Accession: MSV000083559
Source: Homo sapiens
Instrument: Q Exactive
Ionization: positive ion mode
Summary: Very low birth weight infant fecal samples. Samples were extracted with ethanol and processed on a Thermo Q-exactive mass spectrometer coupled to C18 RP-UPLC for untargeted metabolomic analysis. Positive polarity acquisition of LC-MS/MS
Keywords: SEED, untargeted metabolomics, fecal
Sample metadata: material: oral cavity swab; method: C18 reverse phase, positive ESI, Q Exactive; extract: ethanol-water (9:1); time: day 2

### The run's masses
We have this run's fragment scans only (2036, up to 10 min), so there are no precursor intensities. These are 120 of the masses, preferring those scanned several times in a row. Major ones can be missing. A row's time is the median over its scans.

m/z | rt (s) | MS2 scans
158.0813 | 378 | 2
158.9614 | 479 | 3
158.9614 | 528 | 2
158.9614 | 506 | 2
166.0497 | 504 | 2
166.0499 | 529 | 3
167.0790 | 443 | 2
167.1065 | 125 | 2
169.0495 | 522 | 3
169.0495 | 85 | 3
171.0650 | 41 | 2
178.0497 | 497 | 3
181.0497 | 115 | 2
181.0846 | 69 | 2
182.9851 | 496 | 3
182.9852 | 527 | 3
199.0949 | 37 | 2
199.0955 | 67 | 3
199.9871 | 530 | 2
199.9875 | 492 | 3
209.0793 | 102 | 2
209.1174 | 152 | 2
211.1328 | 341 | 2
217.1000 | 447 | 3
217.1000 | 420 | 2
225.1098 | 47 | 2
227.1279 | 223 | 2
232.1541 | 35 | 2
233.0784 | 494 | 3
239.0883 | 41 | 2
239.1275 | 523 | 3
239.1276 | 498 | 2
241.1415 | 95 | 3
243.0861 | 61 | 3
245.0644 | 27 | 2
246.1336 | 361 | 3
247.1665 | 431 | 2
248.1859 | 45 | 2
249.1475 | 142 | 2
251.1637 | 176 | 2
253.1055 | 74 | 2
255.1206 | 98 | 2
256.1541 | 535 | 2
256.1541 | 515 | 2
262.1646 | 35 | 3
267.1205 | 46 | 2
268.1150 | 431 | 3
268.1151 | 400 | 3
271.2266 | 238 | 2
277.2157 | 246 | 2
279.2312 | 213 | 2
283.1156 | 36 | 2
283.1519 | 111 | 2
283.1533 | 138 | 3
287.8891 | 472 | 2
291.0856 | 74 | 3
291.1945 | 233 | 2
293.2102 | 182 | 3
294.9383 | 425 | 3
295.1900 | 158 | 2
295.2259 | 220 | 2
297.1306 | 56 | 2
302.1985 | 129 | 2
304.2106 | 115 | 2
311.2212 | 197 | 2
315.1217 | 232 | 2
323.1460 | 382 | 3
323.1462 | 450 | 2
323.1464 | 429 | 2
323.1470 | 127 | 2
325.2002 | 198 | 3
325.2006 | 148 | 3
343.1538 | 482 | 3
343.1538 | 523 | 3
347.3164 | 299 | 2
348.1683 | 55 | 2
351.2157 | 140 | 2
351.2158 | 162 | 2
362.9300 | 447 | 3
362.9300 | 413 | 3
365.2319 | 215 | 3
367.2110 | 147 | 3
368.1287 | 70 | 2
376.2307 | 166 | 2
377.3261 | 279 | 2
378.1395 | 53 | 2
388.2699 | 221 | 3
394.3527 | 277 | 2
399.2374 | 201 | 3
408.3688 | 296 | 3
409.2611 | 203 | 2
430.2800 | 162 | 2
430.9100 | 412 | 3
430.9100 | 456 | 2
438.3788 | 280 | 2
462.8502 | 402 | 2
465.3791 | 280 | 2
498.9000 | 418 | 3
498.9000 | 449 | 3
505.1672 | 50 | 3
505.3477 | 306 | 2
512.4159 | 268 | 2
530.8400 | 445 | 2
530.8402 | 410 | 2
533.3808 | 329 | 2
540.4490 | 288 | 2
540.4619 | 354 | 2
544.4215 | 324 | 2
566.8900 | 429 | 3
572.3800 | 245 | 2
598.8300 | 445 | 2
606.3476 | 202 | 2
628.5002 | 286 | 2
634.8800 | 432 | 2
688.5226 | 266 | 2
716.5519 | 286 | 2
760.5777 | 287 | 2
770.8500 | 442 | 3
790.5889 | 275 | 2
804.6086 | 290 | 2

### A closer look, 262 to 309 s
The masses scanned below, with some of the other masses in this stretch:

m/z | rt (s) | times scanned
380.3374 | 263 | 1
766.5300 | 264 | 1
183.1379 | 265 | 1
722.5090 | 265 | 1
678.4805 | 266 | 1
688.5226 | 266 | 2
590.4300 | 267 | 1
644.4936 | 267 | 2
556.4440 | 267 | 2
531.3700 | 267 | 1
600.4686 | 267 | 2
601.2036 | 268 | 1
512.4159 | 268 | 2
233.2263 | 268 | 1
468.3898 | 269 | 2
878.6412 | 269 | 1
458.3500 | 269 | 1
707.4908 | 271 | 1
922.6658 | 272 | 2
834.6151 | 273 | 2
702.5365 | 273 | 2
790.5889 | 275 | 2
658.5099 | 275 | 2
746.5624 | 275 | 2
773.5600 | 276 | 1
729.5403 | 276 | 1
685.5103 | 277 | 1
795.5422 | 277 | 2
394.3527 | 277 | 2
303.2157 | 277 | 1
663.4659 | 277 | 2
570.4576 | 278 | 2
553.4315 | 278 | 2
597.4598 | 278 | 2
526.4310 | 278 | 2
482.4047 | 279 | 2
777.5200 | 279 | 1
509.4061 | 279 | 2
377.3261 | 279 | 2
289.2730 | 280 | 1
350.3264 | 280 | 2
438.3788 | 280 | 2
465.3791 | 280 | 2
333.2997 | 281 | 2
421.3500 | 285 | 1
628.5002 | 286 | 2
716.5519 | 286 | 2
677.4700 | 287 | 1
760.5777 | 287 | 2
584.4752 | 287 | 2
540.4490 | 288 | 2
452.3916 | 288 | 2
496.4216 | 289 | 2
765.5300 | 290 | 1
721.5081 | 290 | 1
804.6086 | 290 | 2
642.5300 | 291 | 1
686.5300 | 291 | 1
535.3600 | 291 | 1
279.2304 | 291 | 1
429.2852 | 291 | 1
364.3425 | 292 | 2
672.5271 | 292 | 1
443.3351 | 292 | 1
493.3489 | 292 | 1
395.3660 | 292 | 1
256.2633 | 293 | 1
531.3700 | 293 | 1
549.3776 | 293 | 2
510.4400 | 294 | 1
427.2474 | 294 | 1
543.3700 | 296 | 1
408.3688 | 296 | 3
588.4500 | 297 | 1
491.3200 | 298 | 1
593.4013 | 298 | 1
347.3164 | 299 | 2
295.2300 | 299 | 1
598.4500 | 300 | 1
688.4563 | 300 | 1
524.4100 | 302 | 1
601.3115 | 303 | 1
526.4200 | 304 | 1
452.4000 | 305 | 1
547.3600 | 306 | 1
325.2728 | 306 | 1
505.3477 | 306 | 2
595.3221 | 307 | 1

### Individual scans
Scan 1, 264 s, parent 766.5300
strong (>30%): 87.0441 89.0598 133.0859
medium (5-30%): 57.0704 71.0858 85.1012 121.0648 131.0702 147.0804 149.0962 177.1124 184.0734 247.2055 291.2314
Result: [M+NH4]+ of C39H72O13; a weak lead is CCCCCCCCCc1ccc(OCCOCCOCCOCCOCCOCCOCCOCCOCCOCCOCCOCCO)cc1 or something close to it. Estimated probability 0.52.
Structure candidates for C39H72O13 [M+NH4]+, most likely first:
  CCCCCCCCCc1ccc(OCCOCCOCCOCCOCCOCCOCCOCCOCCOCCOCCOCCO)cc1: 0.22
  CCCCCCC(C)(C)c1ccc(OCCOCCOCCOCCOCCOCCOCCOCCOCCOCCOCCOCCO)cc1: 0.03
  other: 0.75
Fragment ions:
  291.2314 C19H31O2+
  247.2055 C17H27O+
  177.1124 C8H17O4+
  149.0962 C10H13O+
  147.0804 C10H11O+
  131.0702 C6H11O3+
  121.0648 C8H9O+
  89.0598 C4H9O2+
  87.0441 C4H7O2+
  85.1012 C6H13+
  71.0858 C5H11+
  57.0704 C4H9+

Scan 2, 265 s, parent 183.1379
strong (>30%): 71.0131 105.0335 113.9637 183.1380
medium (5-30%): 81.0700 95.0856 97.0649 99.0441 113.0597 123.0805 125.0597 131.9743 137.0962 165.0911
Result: Likely formula C11H18O2 ([M+H]+, ion C11H19O2+).

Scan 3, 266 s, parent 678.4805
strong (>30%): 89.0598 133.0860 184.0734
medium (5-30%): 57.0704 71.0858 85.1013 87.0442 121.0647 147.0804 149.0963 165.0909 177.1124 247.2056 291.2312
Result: By mass alone: 89.0598 C4H9O2+, 87.0442 C4H7O2+, 85.1013 C6H13+, 71.0858 C5H11+, 57.0704 C4H9+. Often a marker: 89.0598 (polyethylene glycol unit); isomers are possible.

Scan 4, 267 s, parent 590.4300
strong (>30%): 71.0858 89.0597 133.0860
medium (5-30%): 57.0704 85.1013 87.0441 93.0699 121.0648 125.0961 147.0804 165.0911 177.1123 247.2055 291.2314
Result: Likely formula C31H56O9 ([M+NH4]+, ion C31H60NO9+). Estimated probability 0.72.
Structure candidates for C31H56O9 [M+NH4]+, most likely first:
  CCCCCCCCCc1ccc(OCCOCCOCCOCCOCCOCCOCCOCCO)cc1: 0.22
  CCCCCCC(C)(C)c1ccc(OCCOCCOCCOCCOCCOCCOCCOCCO)cc1: 0.05
  other: 0.73
Fragment ions:
  291.2314 C19H31O2+
  247.2055 C17H27O+
  165.0911 C10H13O2+
  147.0804 C10H11O+
  121.0648 C8H9O+
  93.0699 C7H9+
  87.0441 C4H7O2+
  85.1013 C6H13+
  71.0858 C5H11+
  57.0704 C4H9+

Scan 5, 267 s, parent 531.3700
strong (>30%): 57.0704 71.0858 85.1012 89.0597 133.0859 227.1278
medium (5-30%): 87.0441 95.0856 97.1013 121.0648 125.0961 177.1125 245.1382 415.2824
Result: By mass alone: 97.1013 C7H13+, 95.0856 C7H11+, 89.0597 C4H9O2+, 87.0441 C4H7O2+, 85.1012 C6H13+, 71.0858 C5H11+, 57.0704 C4H9+. Often a marker: 89.0597 (polyethylene glycol unit); isomers are possible.

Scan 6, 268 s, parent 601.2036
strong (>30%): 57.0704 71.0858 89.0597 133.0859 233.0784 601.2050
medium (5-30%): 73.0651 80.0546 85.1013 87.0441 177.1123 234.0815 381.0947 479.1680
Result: Likely formula C32H34O10 ([M+Na]+, ion C32H34NaO10+). This ion alone may not settle the call. Estimated probability 0.84.
Fragment ions:
  601.2050 C32H34NaO10+ precursor
  233.0784 C11H14NaO4+
  177.1123 C8H17O4+
  89.0597 C4H9O2+
  87.0441 C4H7O2+
  85.1013 C6H13+
  73.0651 C4H9O+
  71.0858 C5H11+
  57.0704 C4H9+

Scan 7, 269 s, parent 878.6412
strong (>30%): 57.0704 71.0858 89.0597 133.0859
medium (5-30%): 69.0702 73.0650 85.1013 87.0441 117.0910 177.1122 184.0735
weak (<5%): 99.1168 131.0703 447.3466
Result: [M+NH4]+ of C43H88O16; a weak lead is CCCCCCCCCCCCCOCCOCCOCCOCCOCCOCCOCCOCCOCCOCCOCCOCCOCCOCCOCCO or something close to it. Estimated probability 0.51. Class: Organooxygen compounds.
Structure candidates for C43H88O16 [M+NH4]+, most likely first:
  CCCCCCCCCCCCCOCCOCCOCCOCCOCCOCCOCCOCCOCCOCCOCCOCCOCCOCCOCCO: 0.28
  CC(C)CCCCCCCCCCOCCOCCOCCOCCOCCOCCOCCOCCOCCOCCOCCOCCOCCOCCOCCO: 0.07
  other: 0.65
Fragment ions:
  447.3466 C28H47O4+
  177.1122 C8H17O4+
  131.0703 C6H11O3+
  117.0910 C6H13O2+
  89.0597 C4H9O2+
  87.0441 C4H7O2+
  85.1013 C6H13+
  73.0650 C4H9O+
  71.0858 C5H11+
  69.0702 C5H9+
  57.0704 C4H9+

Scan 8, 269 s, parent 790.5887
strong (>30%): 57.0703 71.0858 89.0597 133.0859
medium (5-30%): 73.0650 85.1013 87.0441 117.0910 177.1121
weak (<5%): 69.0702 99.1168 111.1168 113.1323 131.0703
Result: Likely formula C39H80O14 ([M+NH4]+, ion C39H84NO14+). Estimated probability 0.90. Class: Organooxygen compounds.
Structure candidates for C39H80O14 [M+NH4]+, most likely first:
  CCCCCCCCCCCCCOCCOCCOCCOCCOCCOCCOCCOCCOCCOCCOCCOCCOCCO: 0.26
  CC(C)CCCCCCCCCCOCCOCCOCCOCCOCCOCCOCCOCCOCCOCCOCCOCCOCCO: 0.05
  other: 0.69
Fragment ions:
  177.1121 C8H17O4+
  131.0703 C6H11O3+
  117.0910 C6H13O2+
  111.1168 C8H15+
  99.1168 C7H15+
  89.0597 C4H9O2+
  87.0441 C4H7O2+
  85.1013 C6H13+
  73.0650 C4H9O+
  71.0858 C5H11+
  69.0702 C5H9+
  57.0703 C4H9+

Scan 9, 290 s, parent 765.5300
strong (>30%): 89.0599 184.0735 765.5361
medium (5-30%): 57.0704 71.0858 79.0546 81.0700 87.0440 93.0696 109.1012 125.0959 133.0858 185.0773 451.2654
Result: By mass alone: 109.1012 C8H13+, 93.0696 C7H9+, 89.0599 C4H9O2+, 87.0440 C4H7O2+, 81.0700 C6H9+, 79.0546 C6H7+, 71.0858 C5H11+, 57.0704 C4H9+. Often a marker: 89.0599 (polyethylene glycol unit); isomers are possible.

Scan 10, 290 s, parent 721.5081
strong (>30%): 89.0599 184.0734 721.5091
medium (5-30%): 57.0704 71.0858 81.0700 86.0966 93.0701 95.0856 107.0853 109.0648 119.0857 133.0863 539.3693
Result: By mass alone: 119.0857 C9H11+, 107.0853 C8H11+, 95.0856 C7H11+, 93.0701 C7H9+, 89.0599 C4H9O2+, 86.0966 C5H12N+, 81.0700 C6H9+, 71.0858 C5H11+, 57.0704 C4H9+. Often a marker: 89.0599 (polyethylene glycol unit); isomers are possible.

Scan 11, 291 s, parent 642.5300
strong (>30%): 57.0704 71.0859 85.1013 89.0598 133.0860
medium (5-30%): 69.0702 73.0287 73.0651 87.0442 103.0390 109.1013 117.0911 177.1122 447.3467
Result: By mass alone: 109.1013 C8H13+, 103.0390 C4H7O3+, 89.0598 C4H9O2+, 87.0442 C4H7O2+, 85.1013 C6H13+, 73.0651 C4H9O+, 73.0287 C3H5O2+, 71.0859 C5H11+, 69.0702 C5H9+, 57.0704 C4H9+. Often a marker: 89.0598 (polyethylene glycol unit); isomers are possible.

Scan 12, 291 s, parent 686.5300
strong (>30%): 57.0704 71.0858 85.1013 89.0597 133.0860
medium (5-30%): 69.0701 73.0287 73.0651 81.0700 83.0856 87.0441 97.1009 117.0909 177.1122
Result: Formula candidates: C37H72N3O8+ 0.09. By mass alone: 97.1009 C7H13+, 89.0597 C4H9O2+, 87.0441 C4H7O2+, 85.1013 C6H13+, 83.0856 C6H11+, 81.0700 C6H9+, 73.0651 C4H9O+, 73.0287 C3H5O2+, 71.0858 C5H11+, 69.0701 C5H9+, 57.0704 C4H9+. Often a marker: 89.0597 (polyethylene glycol unit); isomers are possible.

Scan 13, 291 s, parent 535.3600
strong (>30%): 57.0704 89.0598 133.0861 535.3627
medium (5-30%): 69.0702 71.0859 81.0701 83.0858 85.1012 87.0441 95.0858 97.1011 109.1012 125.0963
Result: Best ion formula, uncertain: C26H51N2O9+. This ion alone may not settle the call. Estimated probability 0.56.
Fragment ions:
  535.3627 C26H51N2O9+ precursor
  109.1012 C8H13+
  97.1011 C7H13+
  95.0858 C7H11+
  89.0598 C4H9O2+
  87.0441 C4H7O2+
  85.1012 C6H13+
  83.0858 C6H11+
  81.0701 C6H9+
  71.0859 C5H11+
  69.0702 C5H9+
  57.0704 C4H9+

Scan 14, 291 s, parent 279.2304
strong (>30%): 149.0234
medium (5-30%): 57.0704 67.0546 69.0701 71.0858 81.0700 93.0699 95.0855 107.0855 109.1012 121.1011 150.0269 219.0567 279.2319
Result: The ion is C18H31O2+. Much of the strong signal is not assigned to this ion.

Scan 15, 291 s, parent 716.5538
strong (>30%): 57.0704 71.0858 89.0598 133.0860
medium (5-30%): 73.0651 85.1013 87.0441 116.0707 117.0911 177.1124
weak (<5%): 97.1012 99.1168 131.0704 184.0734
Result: [M+NH4]+ of C36H74O12; a weak lead is CCCCCCCCCCCCCCOCCOCCOCCOCCOCCOCCOCCOCCOCCOCCOCCO or something close to it. Estimated probability 0.56. Class: Organooxygen compounds.
Fragment ions:
  177.1124 C8H17O4+
  117.0911 C6H13O2+
  97.1012 C7H13+
  89.0598 C4H9O2+
  87.0441 C4H7O2+
  85.1013 C6H13+
  73.0651 C4H9O+
  71.0858 C5H11+
  57.0704 C4H9+

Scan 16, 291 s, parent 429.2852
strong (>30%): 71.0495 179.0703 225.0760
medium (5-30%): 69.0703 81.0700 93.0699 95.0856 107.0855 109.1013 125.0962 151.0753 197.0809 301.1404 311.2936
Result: Likely formula C23H40O7 ([M+H]+, ion C23H41O7+). Estimated probability 0.83.
Fragment ions:
  311.2936 C20H39O2+ (C3H2O5 lost)
  225.0760 C11H13O5+
  197.0809 C10H13O4+
  179.0703 C10H11O3+
  151.0753 C9H11O2+
  109.1013 C8H13+
  107.0855 C8H11+
  95.0856 C7H11+
  93.0699 C7H9+
  81.0700 C6H9+
  71.0495 C4H7O+
  69.0703 C5H9+

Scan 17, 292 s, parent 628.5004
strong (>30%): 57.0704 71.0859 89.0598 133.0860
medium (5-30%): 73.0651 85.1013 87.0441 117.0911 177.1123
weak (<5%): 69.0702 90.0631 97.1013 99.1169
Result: Level 3: related to the [M+NH4]+ ion of Polidocanol, CCCCCCCCCCCCOCCOCCOCCOCCOCCOCCOCCOCCOCCO, with +C2H4 (+28.0313 Da). Likely C32H66O10, observed as [M+NH4]+. Likely change: C2H4 more (chain two carbons longer, or two methyls).
Fragment ions:
  177.1123 C8H17O4+
  117.0911 C6H13O2+
  99.1169 C7H15+
  97.1013 C7H13+
  89.0598 C4H9O2+
  87.0441 C4H7O2+
  85.1013 C6H13+
  73.0651 C4H9O+
  71.0859 C5H11+
  69.0702 C5H9+
  57.0704 C4H9+

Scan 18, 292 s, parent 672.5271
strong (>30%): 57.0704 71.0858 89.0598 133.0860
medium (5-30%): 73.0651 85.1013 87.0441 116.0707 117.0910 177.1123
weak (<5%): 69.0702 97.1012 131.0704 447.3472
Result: [M+NH4]+ of C34H70O11; a weak lead is CCCCCCCCCCCCCCOCCOCCOCCOCCOCCOCCOCCOCCOCCOCCO or something close to it. Estimated probability 0.59. Class: Organooxygen compounds.
Fragment ions:
  177.1123 C8H17O4+
  117.0910 C6H13O2+
  89.0598 C4H9O2+
  87.0441 C4H7O2+
  85.1013 C6H13+
  73.0651 C4H9O+
  71.0858 C5H11+
  57.0704 C4H9+

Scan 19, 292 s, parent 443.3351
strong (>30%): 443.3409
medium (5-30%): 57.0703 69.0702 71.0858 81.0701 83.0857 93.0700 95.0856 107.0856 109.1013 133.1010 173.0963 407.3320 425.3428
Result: By mass alone: 109.1013 C8H13+, 107.0856 C8H11+, 95.0856 C7H11+, 93.0700 C7H9+, 83.0857 C6H11+, 81.0701 C6H9+, 71.0858 C5H11+, 69.0702 C5H9+, 57.0703 C4H9+.

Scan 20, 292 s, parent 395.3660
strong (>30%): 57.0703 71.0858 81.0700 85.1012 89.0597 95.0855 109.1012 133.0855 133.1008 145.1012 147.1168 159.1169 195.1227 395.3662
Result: Likely formula C29H50O2 ([M+H-2H2O]+, ion C29H47+). Estimated probability 0.73. Class: Steroids and steroid derivatives. A better scan would help confirm this.
Fragment ions:
  395.3662 C29H47+ precursor
  159.1169 C12H15+
  147.1168 C11H15+
  145.1012 C11H13+
  109.1012 C8H13+
  95.0855 C7H11+
  85.1012 C6H13+
  81.0700 C6H9+
  71.0858 C5H11+
  57.0703 C4H9+

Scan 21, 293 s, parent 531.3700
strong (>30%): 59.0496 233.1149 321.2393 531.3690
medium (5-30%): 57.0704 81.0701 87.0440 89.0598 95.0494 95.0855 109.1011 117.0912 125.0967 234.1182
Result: By mass alone: 109.1011 C8H13+, 95.0855 C7H11+, 89.0598 C4H9O2+, 87.0440 C4H7O2+, 81.0701 C6H9+, 59.0496 C3H7O+, 57.0704 C4H9+. Often a marker: 89.0598 (polyethylene glycol unit); isomers are possible.

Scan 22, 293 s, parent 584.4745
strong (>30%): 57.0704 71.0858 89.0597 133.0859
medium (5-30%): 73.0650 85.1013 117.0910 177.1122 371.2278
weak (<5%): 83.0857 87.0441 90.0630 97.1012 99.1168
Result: [M+NH4]+ of C30H62O9; a weak lead is CCCCCCCCCCCCCCOCCOCCOCCOCCOCCOCCOCCOCCO or something close to it. Estimated probability 0.51. Class: Organooxygen compounds.
Fragment ions:
  371.2278 C16H35O9+
  177.1122 C8H17O4+
  117.0910 C6H13O2+
  89.0597 C4H9O2+
  87.0441 C4H7O2+
  85.1013 C6H13+
  73.0650 C4H9O+
  71.0858 C5H11+
  57.0704 C4H9+

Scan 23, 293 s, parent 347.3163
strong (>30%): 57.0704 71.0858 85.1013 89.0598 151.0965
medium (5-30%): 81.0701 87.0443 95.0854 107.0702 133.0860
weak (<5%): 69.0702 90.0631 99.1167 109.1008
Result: [M+H]+ of C20H42O4; a weak lead is 2-[2-(2-tetradecoxyethoxy)ethoxy]ethanol, CCCCCCCCCCCCCCOCCOCCOCCO or something close to it. Estimated probability 0.70. Class: Organooxygen compounds.
Fragment ions:
  151.0965 C6H15O4+ (C14H28 lost)
  109.1008 C8H13+
  107.0702 C4H11O3+
  99.1167 C7H15+
  95.0854 C7H11+
  87.0443 C4H7O2+
  85.1013 C6H13+
  81.0701 C6H9+
  71.0858 C5H11+
  69.0702 C5H9+
  57.0704 C4H9+

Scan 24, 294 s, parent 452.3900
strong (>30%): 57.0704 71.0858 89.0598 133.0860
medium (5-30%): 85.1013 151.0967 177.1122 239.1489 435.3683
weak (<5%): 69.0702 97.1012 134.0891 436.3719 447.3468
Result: [M+NH4]+ of C24H50O6; a weak lead is CCCCCCCCCCCCCCOCCOCCOCCOCCOCCO or something close to it. Estimated probability 0.66. Class: Organooxygen compounds.
Fragment ions:
  435.3683 C24H51O6+ (NH3 lost)
  239.1489 C10H23O6+
  151.0967 C6H15O4+
  97.1012 C7H13+
  85.1013 C6H13+
  71.0858 C5H11+
  69.0702 C5H9+
  57.0704 C4H9+

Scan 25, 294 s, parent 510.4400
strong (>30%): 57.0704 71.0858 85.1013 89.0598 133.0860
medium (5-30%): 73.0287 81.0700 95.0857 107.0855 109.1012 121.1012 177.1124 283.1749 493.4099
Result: By mass alone: 109.1012 C8H13+, 107.0855 C8H11+, 95.0857 C7H11+, 89.0598 C4H9O2+, 85.1013 C6H13+, 81.0700 C6H9+, 73.0287 C3H5O2+, 71.0858 C5H11+, 57.0704 C4H9+. Often a marker: 89.0598 (polyethylene glycol unit); isomers are possible.

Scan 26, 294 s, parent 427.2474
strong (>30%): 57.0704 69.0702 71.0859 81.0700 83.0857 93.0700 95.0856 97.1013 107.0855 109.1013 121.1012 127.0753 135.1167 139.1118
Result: Best ion formula, uncertain: C24H36NaO5+. A better scan would help confirm this. Estimated probability 0.69.
Structure candidates for C24H36O5 [M+Na]+, most likely first:
  2-O-octanoyl 1-O-octyl benzene-1,2-dicarboxylate, CCCCCCCCOC(=O)c1ccccc1C(=O)OC(=O)CCCCCCC: 0.22
  CCCCC(CC)COC(=O)c1ccccc1C(=O)OCC(CC)CCC(C)=O (in silico): 0.03
  other: 0.75
Fragment ions:
  139.1118 C9H15O+
  135.1167 C10H15+
  127.0753 C7H11O2+
  109.1013 C8H13+
  107.0855 C8H11+
  97.1013 C7H13+
  95.0856 C7H11+
  93.0700 C7H9+
  83.0857 C6H11+
  81.0700 C6H9+
  71.0859 C5H11+
  69.0702 C5H9+
  57.0704 C4H9+

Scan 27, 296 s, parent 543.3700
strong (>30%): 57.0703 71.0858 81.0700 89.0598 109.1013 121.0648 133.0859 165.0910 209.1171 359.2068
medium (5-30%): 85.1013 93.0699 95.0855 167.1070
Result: By mass alone: 109.1013 C8H13+, 95.0855 C7H11+, 93.0699 C7H9+, 89.0598 C4H9O2+, 85.1013 C6H13+, 81.0700 C6H9+, 71.0858 C5H11+, 57.0703 C4H9+. Often a marker: 89.0598 (polyethylene glycol unit); isomers are possible.

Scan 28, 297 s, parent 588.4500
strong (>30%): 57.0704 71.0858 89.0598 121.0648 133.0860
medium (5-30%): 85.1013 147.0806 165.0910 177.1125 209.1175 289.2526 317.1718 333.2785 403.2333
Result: [M+NH4]+ of C32H58O8; a weak lead is CCCCCCCCCCCCc1ccc(OCCOCCOCCOCCOCCOCCOCCO)cc1 or something close to it. Estimated probability 0.52.
Structure candidates for C32H58O8 [M+NH4]+, most likely first:
  CCCCCCCCCCCCc1ccc(OCCOCCOCCOCCOCCOCCOCCO)cc1: 0.09
  CCCCCCCCCCC(C)c1ccc(OCCOCCOCCOCCOCCOCCOCCO)cc1 (in silico): 0.03
  other: 0.88
Fragment ions:
  403.2333 C20H35O8+ (C12H27N lost)
  289.2526 C20H33O+
  209.1175 C12H17O3+
  165.0910 C10H13O2+
  147.0806 C10H11O+
  121.0648 C8H9O+
  85.1013 C6H13+
  71.0858 C5H11+
  57.0704 C4H9+

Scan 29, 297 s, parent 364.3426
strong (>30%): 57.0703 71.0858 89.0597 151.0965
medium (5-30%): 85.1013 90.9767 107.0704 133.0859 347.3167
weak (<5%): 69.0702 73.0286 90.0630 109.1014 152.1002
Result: Likely formula C20H42O4 ([M+NH4]+, ion C20H46NO4+). Estimated probability 0.97. Class: Organooxygen compounds.
Structure candidates for C20H42O4 [M+NH4]+, most likely first:
  2-[2-(2-tetradecoxyethoxy)ethoxy]ethanol, CCCCCCCCCCCCCCOCCOCCOCCO: 0.44
  other: 0.56
Fragment ions:
  347.3167 C20H43O4+ (NH3 lost)
  151.0965 C6H15O4+
  107.0704 C4H11O3+
  85.1013 C6H13+
  71.0858 C5H11+
  57.0703 C4H9+

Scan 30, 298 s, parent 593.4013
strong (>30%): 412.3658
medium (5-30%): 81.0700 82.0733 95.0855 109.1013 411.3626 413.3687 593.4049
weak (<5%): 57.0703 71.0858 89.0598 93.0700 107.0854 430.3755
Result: Appears at about the same time as scan 28, and together they fit one molecule, C32H58O8, as [M+NH4]+ there and [M+Na]+ here. [M+Na]+ of C32H58O8; a weak lead is CCCCCCCCCCCCc1ccc(OCCOCCOCCOCCOCCOCCOCCO)cc1 or something close to it. This ion alone may not settle the call. Estimated probability 0.51.
Fragment ions:
  593.4049 C32H58NaO8+ precursor
  411.3626 C29H47O+
  109.1013 C8H13+
  107.0854 C8H11+
  95.0855 C7H11+
  81.0700 C6H9+

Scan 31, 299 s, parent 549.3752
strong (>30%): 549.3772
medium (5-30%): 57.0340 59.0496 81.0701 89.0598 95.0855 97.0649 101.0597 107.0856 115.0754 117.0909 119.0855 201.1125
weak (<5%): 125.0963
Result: Likely formula C30H54O7 ([M+Na]+, ion C30H54NaO7+). This ion alone may not settle the call. Estimated probability 0.91.
Fragment ions:
  549.3772 C30H54NaO7+ precursor
  201.1125 C10H17O4+
  119.0855 C9H11+
  117.0909 C6H13O2+
  115.0754 C6H11O2+
  107.0856 C8H11+
  101.0597 C5H9O2+
  97.0649 C6H9O+
  95.0855 C7H11+
  81.0701 C6H9+
  59.0496 C3H7O+
  57.0340 C3H5O+

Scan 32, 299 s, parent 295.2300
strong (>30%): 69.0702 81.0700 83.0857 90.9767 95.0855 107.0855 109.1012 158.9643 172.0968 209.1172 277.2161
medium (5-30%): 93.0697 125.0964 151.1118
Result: By mass alone: 95.0855 C7H11+, 93.0697 C7H9+, 83.0857 C6H11+, 81.0700 C6H9+, 69.0702 C5H9+.

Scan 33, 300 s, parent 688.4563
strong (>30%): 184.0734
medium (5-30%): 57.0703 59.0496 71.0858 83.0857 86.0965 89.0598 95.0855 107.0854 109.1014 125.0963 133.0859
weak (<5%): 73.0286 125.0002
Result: A weak lead: PS 30:1, C36H68NO10P, [M+H-H2O]+. Estimated probability 0.58.
Fragment ions:
  184.0734 C5H15NO4P+
  125.0002 C2H6O4P+
  109.1014 C8H13+
  107.0854 C8H11+
  95.0855 C7H11+
  86.0965 C5H12N+
  83.0857 C6H11+
  73.0286 C3H5O2+
  71.0858 C5H11+
  59.0496 C3H7O+
  57.0703 C4H9+

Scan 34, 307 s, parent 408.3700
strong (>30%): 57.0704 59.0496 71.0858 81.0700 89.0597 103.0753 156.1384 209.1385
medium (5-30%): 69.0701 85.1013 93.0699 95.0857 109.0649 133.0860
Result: The ion is C22H50NO5+. Estimated probability 0.97. Class: Organooxygen compounds.
Fragment ions:
  209.1385 C9H21O5+ (C13H29N lost)
  156.1384 C9H18NO+
  109.0649 C7H9O+
  103.0753 C5H11O2+
  95.0857 C7H11+
  93.0699 C7H9+
  85.1013 C6H13+
  81.0700 C6H9+
  71.0858 C5H11+
  69.0701 C5H9+
  59.0496 C3H7O+
  57.0704 C4H9+

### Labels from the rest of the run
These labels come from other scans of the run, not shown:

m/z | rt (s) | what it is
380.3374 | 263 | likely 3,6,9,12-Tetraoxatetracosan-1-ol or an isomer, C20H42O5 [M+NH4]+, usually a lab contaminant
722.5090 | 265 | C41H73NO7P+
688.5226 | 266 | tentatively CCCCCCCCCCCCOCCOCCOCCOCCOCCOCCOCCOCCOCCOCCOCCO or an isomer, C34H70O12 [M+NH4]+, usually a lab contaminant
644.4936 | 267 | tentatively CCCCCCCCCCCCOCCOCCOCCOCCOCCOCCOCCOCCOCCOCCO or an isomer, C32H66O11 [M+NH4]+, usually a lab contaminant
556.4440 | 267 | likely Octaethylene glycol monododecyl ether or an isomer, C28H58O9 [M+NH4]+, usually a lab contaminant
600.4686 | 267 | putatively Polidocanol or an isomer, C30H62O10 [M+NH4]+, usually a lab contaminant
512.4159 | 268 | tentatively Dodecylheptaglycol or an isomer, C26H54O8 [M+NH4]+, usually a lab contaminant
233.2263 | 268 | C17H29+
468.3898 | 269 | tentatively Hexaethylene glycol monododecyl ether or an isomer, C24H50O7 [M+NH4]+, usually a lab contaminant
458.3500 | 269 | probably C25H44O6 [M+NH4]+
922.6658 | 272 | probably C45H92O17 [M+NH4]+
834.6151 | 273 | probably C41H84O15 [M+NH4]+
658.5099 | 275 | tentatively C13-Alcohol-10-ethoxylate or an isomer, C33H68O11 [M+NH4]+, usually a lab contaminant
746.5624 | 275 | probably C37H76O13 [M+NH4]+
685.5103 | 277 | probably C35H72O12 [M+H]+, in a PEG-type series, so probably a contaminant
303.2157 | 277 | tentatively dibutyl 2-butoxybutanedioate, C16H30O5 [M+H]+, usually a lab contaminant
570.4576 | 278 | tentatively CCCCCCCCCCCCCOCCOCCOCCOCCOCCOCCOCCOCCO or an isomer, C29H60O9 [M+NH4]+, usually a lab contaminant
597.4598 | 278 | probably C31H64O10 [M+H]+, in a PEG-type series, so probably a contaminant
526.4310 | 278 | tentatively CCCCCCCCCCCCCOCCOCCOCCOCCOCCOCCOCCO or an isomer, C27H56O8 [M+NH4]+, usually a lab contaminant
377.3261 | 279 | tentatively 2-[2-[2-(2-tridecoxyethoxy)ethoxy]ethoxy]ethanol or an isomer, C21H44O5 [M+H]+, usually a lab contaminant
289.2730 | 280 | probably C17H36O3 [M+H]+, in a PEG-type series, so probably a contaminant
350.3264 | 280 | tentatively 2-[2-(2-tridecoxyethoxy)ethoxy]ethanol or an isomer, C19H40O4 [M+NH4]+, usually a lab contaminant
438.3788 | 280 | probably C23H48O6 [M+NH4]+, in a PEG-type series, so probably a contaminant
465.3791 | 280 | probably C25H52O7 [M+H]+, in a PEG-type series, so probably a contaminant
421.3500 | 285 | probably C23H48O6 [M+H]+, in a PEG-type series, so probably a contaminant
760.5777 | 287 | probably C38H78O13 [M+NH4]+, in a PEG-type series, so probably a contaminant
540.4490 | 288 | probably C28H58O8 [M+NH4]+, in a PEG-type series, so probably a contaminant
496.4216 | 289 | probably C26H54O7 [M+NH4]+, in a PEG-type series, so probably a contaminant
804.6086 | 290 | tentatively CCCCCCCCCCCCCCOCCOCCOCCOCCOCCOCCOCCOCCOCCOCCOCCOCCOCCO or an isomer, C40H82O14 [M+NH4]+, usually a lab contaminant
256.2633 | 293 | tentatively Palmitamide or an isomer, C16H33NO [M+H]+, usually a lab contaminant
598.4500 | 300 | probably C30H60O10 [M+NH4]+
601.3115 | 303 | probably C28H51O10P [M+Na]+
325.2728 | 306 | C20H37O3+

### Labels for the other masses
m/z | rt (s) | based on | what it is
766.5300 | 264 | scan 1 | tentatively CCCCCCCCCc1ccc(OCCOCCOCCOCCOCCOCCOCCOCCOCCOCCOCCOCCO)cc1 or an isomer, C39H72O13 [M+NH4]+, usually a lab contaminant
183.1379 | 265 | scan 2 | probably C11H18O2 [M+H]+
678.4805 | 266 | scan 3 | no label
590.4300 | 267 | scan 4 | probably C31H56O9 [M+NH4]+
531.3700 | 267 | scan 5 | no label
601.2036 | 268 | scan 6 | probably C32H34O10 [M+Na]+
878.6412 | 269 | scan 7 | tentatively CCCCCCCCCCCCCOCCOCCOCCOCCOCCOCCOCCOCCOCCOCCOCCOCCOCCOCCOCCO or an isomer, C43H88O16 [M+NH4]+, usually a lab contaminant
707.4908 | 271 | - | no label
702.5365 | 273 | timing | probably [M+NH4]+ of the molecule that gives 685.5103 (C35H72O12), in a PEG-type series, so probably a contaminant
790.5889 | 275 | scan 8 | probably C39H80O14 [M+NH4]+
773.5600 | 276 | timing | probably [M+H]+ of the molecule that gives 790.5889 (C39H80O14)
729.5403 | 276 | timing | probably [M+H]+ of the molecule that gives 746.5624 (C37H76O13)
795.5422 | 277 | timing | probably [M+Na]+ of the molecule that gives 790.5889 (C39H80O14)
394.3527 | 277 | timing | probably [M+NH4]+ of the molecule that gives 377.3261 (C21H44O5), usually a lab contaminant
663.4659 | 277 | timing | probably [M+Na]+ of the molecule that gives 658.5099 (tentatively C13-Alcohol-10-ethoxylate or an isomer), usually a lab contaminant
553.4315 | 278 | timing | probably [M+H]+ of the molecule that gives 570.4576 (tentatively CCCCCCCCCCCCCOCCOCCOCCOCCOCCOCCOCCOCCO or an isomer), usually a lab contaminant
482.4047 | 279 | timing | probably [M+NH4]+ of the molecule that gives 465.3791 (C25H52O7), in a PEG-type series, so probably a contaminant
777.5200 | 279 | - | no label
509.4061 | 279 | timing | probably [M+H]+ of the molecule that gives 526.4310 (tentatively CCCCCCCCCCCCCOCCOCCOCCOCCOCCOCCOCCO or an isomer), usually a lab contaminant
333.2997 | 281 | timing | probably [M+H]+ of the molecule that gives 350.3264 (tentatively 2-[2-(2-tridecoxyethoxy)ethoxy]ethanol or an isomer), usually a lab contaminant
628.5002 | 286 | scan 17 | probably C32H66O10 [M+NH4]+, in a PEG-type series, so probably a contaminant
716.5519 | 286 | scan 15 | tentatively CCCCCCCCCCCCCCOCCOCCOCCOCCOCCOCCOCCOCCOCCOCCOCCO or an isomer, C36H74O12 [M+NH4]+, usually a lab contaminant
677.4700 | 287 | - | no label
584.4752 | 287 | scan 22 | tentatively CCCCCCCCCCCCCCOCCOCCOCCOCCOCCOCCOCCOCCO or an isomer, C30H62O9 [M+NH4]+, usually a lab contaminant
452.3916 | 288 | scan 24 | tentatively CCCCCCCCCCCCCCOCCOCCOCCOCCOCCO or an isomer, C24H50O6 [M+NH4]+, usually a lab contaminant
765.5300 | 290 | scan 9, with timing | probably [M+Na]+ of the molecule that gives 760.5777 (C38H78O13), in a PEG-type series, so probably a contaminant
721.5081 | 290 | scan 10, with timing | probably [M+Na]+ of the molecule that gives 716.5519 (C36H74O12), usually a lab contaminant
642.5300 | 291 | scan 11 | no label
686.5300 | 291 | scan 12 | no label
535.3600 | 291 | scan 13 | tentatively C26H51N2O9+
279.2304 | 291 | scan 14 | probably C18H31O2+ (the spectrum may be mixed)
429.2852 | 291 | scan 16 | probably C23H40O7 [M+H]+
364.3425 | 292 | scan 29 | probably C20H42O4 [M+NH4]+
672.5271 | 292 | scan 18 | tentatively CCCCCCCCCCCCCCOCCOCCOCCOCCOCCOCCOCCOCCOCCOCCO or an isomer, C34H70O11 [M+NH4]+, usually a lab contaminant
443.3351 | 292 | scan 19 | no label
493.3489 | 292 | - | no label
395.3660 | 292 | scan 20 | probably C29H50O2 [M+H-2H2O]+
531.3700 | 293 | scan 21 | no label
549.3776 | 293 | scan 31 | probably C30H54O7 [M+Na]+
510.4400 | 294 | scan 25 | no label
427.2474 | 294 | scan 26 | tentatively C24H36NaO5+
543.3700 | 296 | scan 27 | no label
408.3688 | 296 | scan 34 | C22H50NO5+
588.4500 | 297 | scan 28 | tentatively CCCCCCCCCCCCc1ccc(OCCOCCOCCOCCOCCOCCOCCO)cc1 or an isomer, C32H58O8 [M+NH4]+, usually a lab contaminant
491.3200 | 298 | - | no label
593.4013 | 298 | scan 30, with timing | probably [M+Na]+ of the molecule that gives 588.4500 (tentatively CCCCCCCCCCCCc1ccc(OCCOCCOCCOCCOCCOCCOCCO)cc1 or an isomer), usually a lab contaminant
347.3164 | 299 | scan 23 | tentatively 2-[2-(2-tetradecoxyethoxy)ethoxy]ethanol or an isomer, C20H42O4 [M+H]+, usually a lab contaminant
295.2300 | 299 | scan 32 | no label
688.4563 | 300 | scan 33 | tentatively PS 30:1, C36H68NO10P [M+H-H2O]+
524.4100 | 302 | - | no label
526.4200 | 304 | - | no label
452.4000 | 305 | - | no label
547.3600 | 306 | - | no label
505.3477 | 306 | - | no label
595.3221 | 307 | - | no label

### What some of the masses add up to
- At 275 s, 3 masses probably come from one molecule, C39H80O14: 790.5889 [M+NH4]+, 773.5600 [M+H]+ and 795.5422 [M+Na]+.
- At 275 s, 2 masses probably come from one molecule, tentatively C13-Alcohol-10-ethoxylate or an isomer (C33H68O11), usually a lab contaminant: 658.5099 [M+NH4]+ and 663.4659 [M+Na]+.
- At 275 s, 2 masses probably come from one molecule, C37H76O13: 746.5624 [M+NH4]+ and 729.5403 [M+H]+.
- At 277 s, 2 masses probably come from one molecule, C35H72O12, in a PEG-type series, so probably a contaminant: 685.5103 [M+H]+ and 702.5365 [M+NH4]+.
- At 278 s, 2 masses probably come from one molecule, tentatively CCCCCCCCCCCCCOCCOCCOCCOCCOCCOCCOCCOCCO or an isomer (C29H60O9), usually a lab contaminant: 570.4576 [M+NH4]+ and 553.4315 [M+H]+.
- At 278 s, 2 masses probably come from one molecule, tentatively CCCCCCCCCCCCCOCCOCCOCCOCCOCCOCCOCCO or an isomer (C27H56O8), usually a lab contaminant: 526.4310 [M+NH4]+ and 509.4061 [M+H]+.
- At 279 s, 2 masses probably come from one molecule, tentatively 2-[2-[2-(2-tridecoxyethoxy)ethoxy]ethoxy]ethanol or an isomer (C21H44O5), usually a lab contaminant: 377.3261 [M+H]+ and 394.3527 [M+NH4]+.
- At 280 s, 2 masses probably come from one molecule, tentatively 2-[2-(2-tridecoxyethoxy)ethoxy]ethanol or an isomer (C19H40O4), usually a lab contaminant: 350.3264 [M+NH4]+ and 333.2997 [M+H]+.
- At 280 s, 2 masses probably come from one molecule, C25H52O7, in a PEG-type series, so probably a contaminant: 465.3791 [M+H]+ and 482.4047 [M+NH4]+.
- At 286 s, 2 masses probably come from one molecule, tentatively CCCCCCCCCCCCCCOCCOCCOCCOCCOCCOCCOCCOCCOCCOCCOCCO or an isomer (C36H74O12), usually a lab contaminant: 716.5519 [M+NH4]+ and 721.5081 [M+Na]+.
- At 287 s, 2 masses probably come from one molecule, C38H78O13, in a PEG-type series, so probably a contaminant: 760.5777 [M+NH4]+ and 765.5300 [M+Na]+.
- At 297 s, 2 masses probably come from one molecule, tentatively CCCCCCCCCCCCc1ccc(OCCOCCOCCOCCOCCOCCOCCO)cc1 or an isomer (C32H58O8), usually a lab contaminant: 588.4500 [M+NH4]+ and 593.4013 [M+Na]+.